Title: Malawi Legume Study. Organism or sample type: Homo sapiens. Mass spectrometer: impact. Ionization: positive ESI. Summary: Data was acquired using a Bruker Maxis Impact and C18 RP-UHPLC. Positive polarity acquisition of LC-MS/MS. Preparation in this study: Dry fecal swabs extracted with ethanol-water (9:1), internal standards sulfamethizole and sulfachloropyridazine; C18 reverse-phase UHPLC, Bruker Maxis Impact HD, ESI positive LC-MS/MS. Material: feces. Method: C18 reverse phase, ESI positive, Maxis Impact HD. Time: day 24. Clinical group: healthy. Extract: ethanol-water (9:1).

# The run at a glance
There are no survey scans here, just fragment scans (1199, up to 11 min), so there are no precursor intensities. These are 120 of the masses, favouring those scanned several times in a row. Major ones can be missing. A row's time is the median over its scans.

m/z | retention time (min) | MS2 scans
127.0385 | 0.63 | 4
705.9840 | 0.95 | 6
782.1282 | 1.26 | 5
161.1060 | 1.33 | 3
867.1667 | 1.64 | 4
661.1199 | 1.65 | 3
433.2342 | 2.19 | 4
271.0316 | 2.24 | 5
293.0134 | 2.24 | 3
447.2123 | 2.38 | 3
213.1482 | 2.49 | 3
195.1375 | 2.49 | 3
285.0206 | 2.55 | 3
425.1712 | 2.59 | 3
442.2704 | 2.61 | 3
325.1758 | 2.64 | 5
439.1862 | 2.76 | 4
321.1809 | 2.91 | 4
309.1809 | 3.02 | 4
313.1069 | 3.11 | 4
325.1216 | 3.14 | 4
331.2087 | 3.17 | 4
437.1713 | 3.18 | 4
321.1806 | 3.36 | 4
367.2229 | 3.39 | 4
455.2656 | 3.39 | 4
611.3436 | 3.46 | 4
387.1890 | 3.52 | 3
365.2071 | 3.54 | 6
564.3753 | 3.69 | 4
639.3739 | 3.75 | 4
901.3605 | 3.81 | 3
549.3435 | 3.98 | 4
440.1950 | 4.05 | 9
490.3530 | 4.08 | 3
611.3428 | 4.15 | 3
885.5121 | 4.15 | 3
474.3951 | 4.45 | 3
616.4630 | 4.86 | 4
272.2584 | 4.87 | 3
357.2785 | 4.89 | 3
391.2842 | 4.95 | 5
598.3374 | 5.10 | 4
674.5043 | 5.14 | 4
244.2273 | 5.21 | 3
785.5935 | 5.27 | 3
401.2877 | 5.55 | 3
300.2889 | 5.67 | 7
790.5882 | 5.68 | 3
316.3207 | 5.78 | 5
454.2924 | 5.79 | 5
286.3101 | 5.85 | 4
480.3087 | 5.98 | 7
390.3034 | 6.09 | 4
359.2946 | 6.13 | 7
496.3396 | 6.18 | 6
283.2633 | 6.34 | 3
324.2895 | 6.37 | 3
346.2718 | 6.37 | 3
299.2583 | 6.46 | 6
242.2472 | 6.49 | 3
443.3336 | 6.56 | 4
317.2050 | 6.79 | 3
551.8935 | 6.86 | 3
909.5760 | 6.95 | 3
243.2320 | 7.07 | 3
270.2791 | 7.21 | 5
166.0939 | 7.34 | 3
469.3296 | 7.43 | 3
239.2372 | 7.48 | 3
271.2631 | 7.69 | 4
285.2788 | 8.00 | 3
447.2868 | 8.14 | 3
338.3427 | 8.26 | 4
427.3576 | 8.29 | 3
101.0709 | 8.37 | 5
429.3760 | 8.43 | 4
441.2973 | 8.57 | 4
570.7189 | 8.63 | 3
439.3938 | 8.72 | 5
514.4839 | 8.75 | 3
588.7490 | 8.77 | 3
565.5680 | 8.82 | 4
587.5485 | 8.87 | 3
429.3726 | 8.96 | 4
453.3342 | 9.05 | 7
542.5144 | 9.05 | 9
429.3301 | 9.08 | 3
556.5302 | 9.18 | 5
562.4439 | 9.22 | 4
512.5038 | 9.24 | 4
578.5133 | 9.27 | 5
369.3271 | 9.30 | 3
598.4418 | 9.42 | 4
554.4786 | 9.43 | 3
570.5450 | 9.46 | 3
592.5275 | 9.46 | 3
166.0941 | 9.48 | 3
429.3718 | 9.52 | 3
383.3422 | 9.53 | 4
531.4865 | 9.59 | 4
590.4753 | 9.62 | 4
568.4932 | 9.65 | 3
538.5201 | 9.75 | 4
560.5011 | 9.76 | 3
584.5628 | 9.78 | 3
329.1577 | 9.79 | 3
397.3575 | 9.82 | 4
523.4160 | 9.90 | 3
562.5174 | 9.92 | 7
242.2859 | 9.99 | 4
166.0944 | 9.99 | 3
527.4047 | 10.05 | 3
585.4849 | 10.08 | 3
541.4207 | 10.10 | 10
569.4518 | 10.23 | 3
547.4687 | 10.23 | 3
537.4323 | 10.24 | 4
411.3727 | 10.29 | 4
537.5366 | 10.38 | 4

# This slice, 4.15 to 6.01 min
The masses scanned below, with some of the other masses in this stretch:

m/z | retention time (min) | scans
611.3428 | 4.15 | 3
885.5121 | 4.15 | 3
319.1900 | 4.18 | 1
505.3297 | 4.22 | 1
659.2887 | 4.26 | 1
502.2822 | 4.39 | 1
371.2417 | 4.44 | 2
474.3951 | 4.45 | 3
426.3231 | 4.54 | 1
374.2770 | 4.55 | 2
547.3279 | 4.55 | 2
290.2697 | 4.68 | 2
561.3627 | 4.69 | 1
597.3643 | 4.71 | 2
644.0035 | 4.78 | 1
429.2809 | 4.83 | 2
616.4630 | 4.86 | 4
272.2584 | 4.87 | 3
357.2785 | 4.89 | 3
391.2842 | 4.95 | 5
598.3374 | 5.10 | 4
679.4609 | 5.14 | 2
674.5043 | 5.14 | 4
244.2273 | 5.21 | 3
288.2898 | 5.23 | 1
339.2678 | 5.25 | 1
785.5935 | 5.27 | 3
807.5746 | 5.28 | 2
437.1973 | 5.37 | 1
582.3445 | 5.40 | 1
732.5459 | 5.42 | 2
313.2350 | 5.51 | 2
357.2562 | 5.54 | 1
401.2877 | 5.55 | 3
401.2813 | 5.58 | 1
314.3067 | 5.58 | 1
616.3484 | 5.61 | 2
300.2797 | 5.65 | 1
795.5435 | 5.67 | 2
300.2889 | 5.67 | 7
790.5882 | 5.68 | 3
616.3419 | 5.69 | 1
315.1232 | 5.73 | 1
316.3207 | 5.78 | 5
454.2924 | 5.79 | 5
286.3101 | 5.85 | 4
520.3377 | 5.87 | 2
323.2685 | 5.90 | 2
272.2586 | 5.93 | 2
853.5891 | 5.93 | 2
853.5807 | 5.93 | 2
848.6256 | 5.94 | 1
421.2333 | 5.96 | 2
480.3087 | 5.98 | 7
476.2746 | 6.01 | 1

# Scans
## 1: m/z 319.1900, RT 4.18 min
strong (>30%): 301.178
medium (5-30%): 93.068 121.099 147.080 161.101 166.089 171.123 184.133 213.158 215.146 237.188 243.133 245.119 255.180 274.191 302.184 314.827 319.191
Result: Best ion formula, uncertain: C19H27O4+. A better scan would help confirm this.
Fragment ions: m/z 147.080 C10H11O+; m/z 301.178 C19H25O3+ (loss of H2O); m/z 319.191 precursor

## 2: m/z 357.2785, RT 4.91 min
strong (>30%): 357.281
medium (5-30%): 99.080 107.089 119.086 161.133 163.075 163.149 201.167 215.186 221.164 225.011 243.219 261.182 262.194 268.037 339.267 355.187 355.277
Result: Composition C24H37O2+; not identified further.

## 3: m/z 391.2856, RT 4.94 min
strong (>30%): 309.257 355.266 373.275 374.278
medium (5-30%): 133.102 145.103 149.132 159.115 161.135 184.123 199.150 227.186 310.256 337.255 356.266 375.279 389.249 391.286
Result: Composition C24H39O4+; not identified further. Likely class: Steroids and steroid derivatives. A better scan would help confirm this.
Fragment ions: m/z 133.102 C10H13+; m/z 149.132 C11H17+; m/z 309.257 C23H33+; m/z 337.255 C24H33O+ (loss of 3 H2O); m/z 355.266 C24H35O2+ (loss of 2 H2O); m/z 373.275 C24H37O3+ (loss of H2O); m/z 391.286 precursor

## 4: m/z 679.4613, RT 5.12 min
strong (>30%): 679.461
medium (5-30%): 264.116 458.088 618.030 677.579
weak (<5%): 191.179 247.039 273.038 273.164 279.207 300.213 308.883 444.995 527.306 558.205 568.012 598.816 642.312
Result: Best ion formula, uncertain: C33H68NaO12+. Another ion of the same compound would help confirm this.

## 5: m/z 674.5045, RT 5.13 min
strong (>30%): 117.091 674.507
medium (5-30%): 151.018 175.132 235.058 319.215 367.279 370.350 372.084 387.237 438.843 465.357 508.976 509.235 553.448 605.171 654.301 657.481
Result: Best ion formula, uncertain: C33H72NO12+. A better scan would help confirm this. Some main peaks are unassigned, so the spectrum may be mixed.

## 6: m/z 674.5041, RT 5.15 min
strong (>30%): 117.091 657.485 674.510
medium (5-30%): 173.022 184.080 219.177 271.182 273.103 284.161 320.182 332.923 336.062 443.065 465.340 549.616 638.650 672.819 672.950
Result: Best ion formula, uncertain: C33H72NO12+. A better scan would help confirm this.

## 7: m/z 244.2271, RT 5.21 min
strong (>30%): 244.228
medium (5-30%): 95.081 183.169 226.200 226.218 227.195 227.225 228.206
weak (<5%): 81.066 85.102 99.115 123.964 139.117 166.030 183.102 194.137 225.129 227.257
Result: Composition C14H30NO2+; not identified further.

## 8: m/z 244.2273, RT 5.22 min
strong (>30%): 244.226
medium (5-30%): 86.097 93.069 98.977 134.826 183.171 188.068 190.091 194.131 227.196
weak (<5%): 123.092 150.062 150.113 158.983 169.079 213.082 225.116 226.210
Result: Likely formula C14H29NO2 ([M+H]+, ion C14H30NO2+).

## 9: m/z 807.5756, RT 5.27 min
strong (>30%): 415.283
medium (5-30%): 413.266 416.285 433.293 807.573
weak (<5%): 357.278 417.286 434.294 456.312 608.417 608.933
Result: Composition C48H80NaO8+; not identified further.

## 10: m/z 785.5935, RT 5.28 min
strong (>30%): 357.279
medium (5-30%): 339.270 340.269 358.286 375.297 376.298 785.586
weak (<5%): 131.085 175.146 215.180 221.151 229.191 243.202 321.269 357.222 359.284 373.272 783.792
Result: Composition C48H81O8+; not identified further.
Fragment ions: m/z 215.180 C16H23+; m/z 339.270 C24H35O+; m/z 357.222 C26H29O+; m/z 357.279 C24H37O2+; m/z 373.272 C24H37O3+; m/z 785.586 precursor

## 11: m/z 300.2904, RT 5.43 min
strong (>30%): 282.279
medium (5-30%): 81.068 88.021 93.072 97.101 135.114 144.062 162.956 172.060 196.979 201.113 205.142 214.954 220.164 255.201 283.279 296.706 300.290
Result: Composition C18H38NO2+; not identified further. Some main peaks are unassigned, so the spectrum may be mixed.

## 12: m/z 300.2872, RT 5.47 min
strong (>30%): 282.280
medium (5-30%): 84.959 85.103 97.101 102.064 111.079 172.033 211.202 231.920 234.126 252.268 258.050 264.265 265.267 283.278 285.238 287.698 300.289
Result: Likely formula C18H37NO2 ([M+H]+, ion C18H38NO2+). A better scan would help confirm this.
Fragment ions: m/z 97.101 C7H13+; m/z 111.079 C7H11O+; m/z 252.268 C17H34N+ (loss of CH4O2); m/z 282.280 C18H36NO+ (loss of H2O); m/z 300.289 precursor

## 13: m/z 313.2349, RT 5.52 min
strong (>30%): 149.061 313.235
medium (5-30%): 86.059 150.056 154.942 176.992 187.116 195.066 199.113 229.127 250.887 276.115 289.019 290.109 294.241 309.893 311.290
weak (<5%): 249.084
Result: Best ion formula, uncertain: C18H33O4+. A better scan would help confirm this.
Fragment ions: m/z 149.061 C9H9O2+; m/z 313.235 precursor

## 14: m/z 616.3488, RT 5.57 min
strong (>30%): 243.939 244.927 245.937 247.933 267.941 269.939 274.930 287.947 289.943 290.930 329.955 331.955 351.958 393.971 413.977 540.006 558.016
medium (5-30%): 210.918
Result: Best ion formula, uncertain: C27H55NO12P+. A better scan would help confirm this. Some main peaks are unassigned, so the spectrum may be mixed.

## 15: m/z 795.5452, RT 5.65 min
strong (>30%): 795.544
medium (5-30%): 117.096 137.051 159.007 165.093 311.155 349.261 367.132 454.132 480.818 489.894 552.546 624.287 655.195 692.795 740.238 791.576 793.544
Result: Best ion formula, uncertain: C39H80NaO14+. Another ion of the same compound would help confirm this.

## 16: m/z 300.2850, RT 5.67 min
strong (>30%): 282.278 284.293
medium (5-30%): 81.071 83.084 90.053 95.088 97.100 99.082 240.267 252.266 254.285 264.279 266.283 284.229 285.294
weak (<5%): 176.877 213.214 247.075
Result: Low-mass fragments fit 97.100 C7H13+, 81.071 C6H9+. No formula scored well. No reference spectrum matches.

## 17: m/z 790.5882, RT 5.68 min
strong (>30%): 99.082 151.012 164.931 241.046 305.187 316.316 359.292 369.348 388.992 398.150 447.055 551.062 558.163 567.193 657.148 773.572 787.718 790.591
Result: Best ion formula, uncertain: C39H84NO14+. Another ion of the same compound would help confirm this. Some main peaks are unassigned, so the spectrum may be mixed.

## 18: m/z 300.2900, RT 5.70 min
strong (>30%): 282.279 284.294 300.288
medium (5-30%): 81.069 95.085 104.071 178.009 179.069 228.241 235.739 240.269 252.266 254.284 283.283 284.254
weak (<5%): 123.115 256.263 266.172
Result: Likely formula C18H37NO2 ([M+H]+, ion C18H38NO2+).

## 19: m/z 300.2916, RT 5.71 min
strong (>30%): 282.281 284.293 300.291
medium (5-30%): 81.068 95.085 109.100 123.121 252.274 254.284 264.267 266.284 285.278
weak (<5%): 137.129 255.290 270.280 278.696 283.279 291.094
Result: Likely formula C18H37NO2 ([M+H]+, ion C18H38NO2+).

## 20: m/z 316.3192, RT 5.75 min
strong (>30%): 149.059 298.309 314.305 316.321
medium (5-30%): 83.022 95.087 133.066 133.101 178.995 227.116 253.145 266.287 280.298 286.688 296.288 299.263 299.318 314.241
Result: Composition C19H42NO2+; not identified further. A better scan would help confirm this.

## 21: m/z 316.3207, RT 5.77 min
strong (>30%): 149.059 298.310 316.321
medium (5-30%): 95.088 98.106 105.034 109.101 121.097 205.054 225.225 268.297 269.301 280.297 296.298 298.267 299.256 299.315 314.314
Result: Composition C19H42NO2+; not identified further.

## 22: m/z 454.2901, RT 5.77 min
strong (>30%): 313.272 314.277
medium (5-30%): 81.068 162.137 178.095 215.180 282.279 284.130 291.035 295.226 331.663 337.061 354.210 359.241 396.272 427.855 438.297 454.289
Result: Tentatively the lipid LPE 16:0 (C21H44NO7P, [M+H]+).
Fragment ions: m/z 215.180 C16H23+; m/z 282.279 C18H36NO+; m/z 295.226 C18H31O3+; m/z 313.272 C19H37O3+; m/z 454.289 precursor

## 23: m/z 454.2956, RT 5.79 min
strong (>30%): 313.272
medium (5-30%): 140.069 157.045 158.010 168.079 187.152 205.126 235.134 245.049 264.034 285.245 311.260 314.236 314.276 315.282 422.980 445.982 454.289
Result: lysophosphatidylethanolamine; LPE 16:0; C21H44NO7P; [M+H]+.
Fragment ions: m/z 235.134 C14H19O3+; m/z 311.260 C19H35O3+; m/z 313.272 C19H37O3+; m/z 454.289 precursor

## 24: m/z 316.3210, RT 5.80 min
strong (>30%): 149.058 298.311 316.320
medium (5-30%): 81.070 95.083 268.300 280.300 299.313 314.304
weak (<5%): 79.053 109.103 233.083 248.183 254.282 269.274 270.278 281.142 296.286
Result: Likely formula C19H41NO2 ([M+H]+, ion C19H42NO2+).
Fragment ions: m/z 79.053 C6H7+; m/z 81.070 C6H9+; m/z 254.282 C17H36N+ (loss of C2H6O2); m/z 268.300 C18H38N+ (loss of CH4O2); m/z 270.278 C17H36NO+ (loss of C2H6O); m/z 280.300 C19H38N+ (loss of 2 H2O); m/z 298.311 C19H40NO+ (loss of H2O); m/z 316.320 precursor

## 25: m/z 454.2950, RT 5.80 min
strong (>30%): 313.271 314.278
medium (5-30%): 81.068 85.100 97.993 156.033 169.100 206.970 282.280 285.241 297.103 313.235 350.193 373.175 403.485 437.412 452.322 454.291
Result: lysophosphatidylethanolamine; LPE 16:0; C21H44NO7P; [M+H]+. Branching and the place of the chain on the backbone are not determined.
Fragment ions: m/z 282.280 C18H36NO+; m/z 285.241 C17H33O3+; m/z 313.235 C18H33O4+; m/z 454.291 precursor

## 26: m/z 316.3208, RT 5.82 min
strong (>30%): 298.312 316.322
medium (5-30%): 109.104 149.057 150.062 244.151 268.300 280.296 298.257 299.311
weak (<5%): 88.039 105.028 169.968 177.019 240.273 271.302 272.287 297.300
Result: Likely formula C19H41NO2 ([M+H]+, ion C19H42NO2+).
Fragment ions: m/z 268.300 C18H38N+ (loss of CH4O2); m/z 298.312 C19H40NO+ (loss of H2O); m/z 316.322 precursor

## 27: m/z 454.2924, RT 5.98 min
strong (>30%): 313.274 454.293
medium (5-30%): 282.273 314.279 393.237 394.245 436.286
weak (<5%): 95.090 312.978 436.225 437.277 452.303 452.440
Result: LPE 16:0, C21H44NO7P, [M+H]+; lysophosphatidylethanolamine by its class-specific fragments.
Fragment ions: m/z 313.274 C19H37O3+; m/z 393.237 C19H38O6P+ (loss of C2H7NO); m/z 436.286 C21H43NO6P+ (loss of H2O); m/z 454.293 precursor

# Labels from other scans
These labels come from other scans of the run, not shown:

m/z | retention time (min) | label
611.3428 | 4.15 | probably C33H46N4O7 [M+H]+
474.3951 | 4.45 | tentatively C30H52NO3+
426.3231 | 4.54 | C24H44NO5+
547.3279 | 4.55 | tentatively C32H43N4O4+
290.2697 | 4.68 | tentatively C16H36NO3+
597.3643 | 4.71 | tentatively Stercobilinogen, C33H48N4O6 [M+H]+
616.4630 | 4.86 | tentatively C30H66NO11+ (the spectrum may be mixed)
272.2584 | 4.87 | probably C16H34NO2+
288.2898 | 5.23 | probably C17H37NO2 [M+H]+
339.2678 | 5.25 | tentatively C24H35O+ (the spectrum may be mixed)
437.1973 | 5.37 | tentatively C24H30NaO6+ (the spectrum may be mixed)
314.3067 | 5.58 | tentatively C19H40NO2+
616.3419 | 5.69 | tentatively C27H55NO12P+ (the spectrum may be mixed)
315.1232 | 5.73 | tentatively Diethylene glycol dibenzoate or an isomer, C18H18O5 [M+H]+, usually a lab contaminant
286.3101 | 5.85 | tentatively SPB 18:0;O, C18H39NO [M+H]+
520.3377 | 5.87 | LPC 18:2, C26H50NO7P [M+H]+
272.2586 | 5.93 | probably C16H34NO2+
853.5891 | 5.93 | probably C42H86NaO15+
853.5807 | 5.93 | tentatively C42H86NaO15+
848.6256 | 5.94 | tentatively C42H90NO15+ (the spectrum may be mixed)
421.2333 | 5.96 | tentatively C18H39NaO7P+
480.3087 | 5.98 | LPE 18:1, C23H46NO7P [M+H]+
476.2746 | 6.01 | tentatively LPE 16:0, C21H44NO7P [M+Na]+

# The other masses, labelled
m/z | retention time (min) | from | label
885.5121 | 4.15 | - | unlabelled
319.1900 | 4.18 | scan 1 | tentatively C19H27O4+
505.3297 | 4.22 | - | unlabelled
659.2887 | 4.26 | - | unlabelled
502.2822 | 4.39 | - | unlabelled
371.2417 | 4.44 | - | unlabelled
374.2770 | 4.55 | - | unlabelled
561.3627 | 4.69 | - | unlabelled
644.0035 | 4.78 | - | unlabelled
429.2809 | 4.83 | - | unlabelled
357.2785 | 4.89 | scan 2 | probably C24H37O2+
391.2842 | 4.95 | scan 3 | probably C24H39O4+
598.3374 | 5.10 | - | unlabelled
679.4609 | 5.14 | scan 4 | tentatively C33H68NaO12+
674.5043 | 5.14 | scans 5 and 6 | tentatively C33H72NO12+ (the spectrum may be mixed)
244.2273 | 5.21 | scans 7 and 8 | probably C14H29NO2 [M+H]+
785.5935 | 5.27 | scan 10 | C48H81O8+
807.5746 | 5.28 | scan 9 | C48H80NaO8+
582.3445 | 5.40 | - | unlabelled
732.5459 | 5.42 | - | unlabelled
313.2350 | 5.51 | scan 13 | tentatively C18H33O4+
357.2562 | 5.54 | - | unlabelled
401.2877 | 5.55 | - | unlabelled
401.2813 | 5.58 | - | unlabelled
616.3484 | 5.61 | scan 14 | tentatively C27H55NO12P+ (the spectrum may be mixed)
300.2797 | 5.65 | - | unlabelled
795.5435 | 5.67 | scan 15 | tentatively C39H80NaO14+
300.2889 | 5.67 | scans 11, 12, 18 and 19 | probably C18H37NO2 [M+H]+
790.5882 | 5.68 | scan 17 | tentatively C39H84NO14+ (the spectrum may be mixed)
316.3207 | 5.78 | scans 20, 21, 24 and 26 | probably C19H41NO2 [M+H]+
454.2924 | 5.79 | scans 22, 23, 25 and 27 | LPE 16:0, C21H44NO7P [M+H]+
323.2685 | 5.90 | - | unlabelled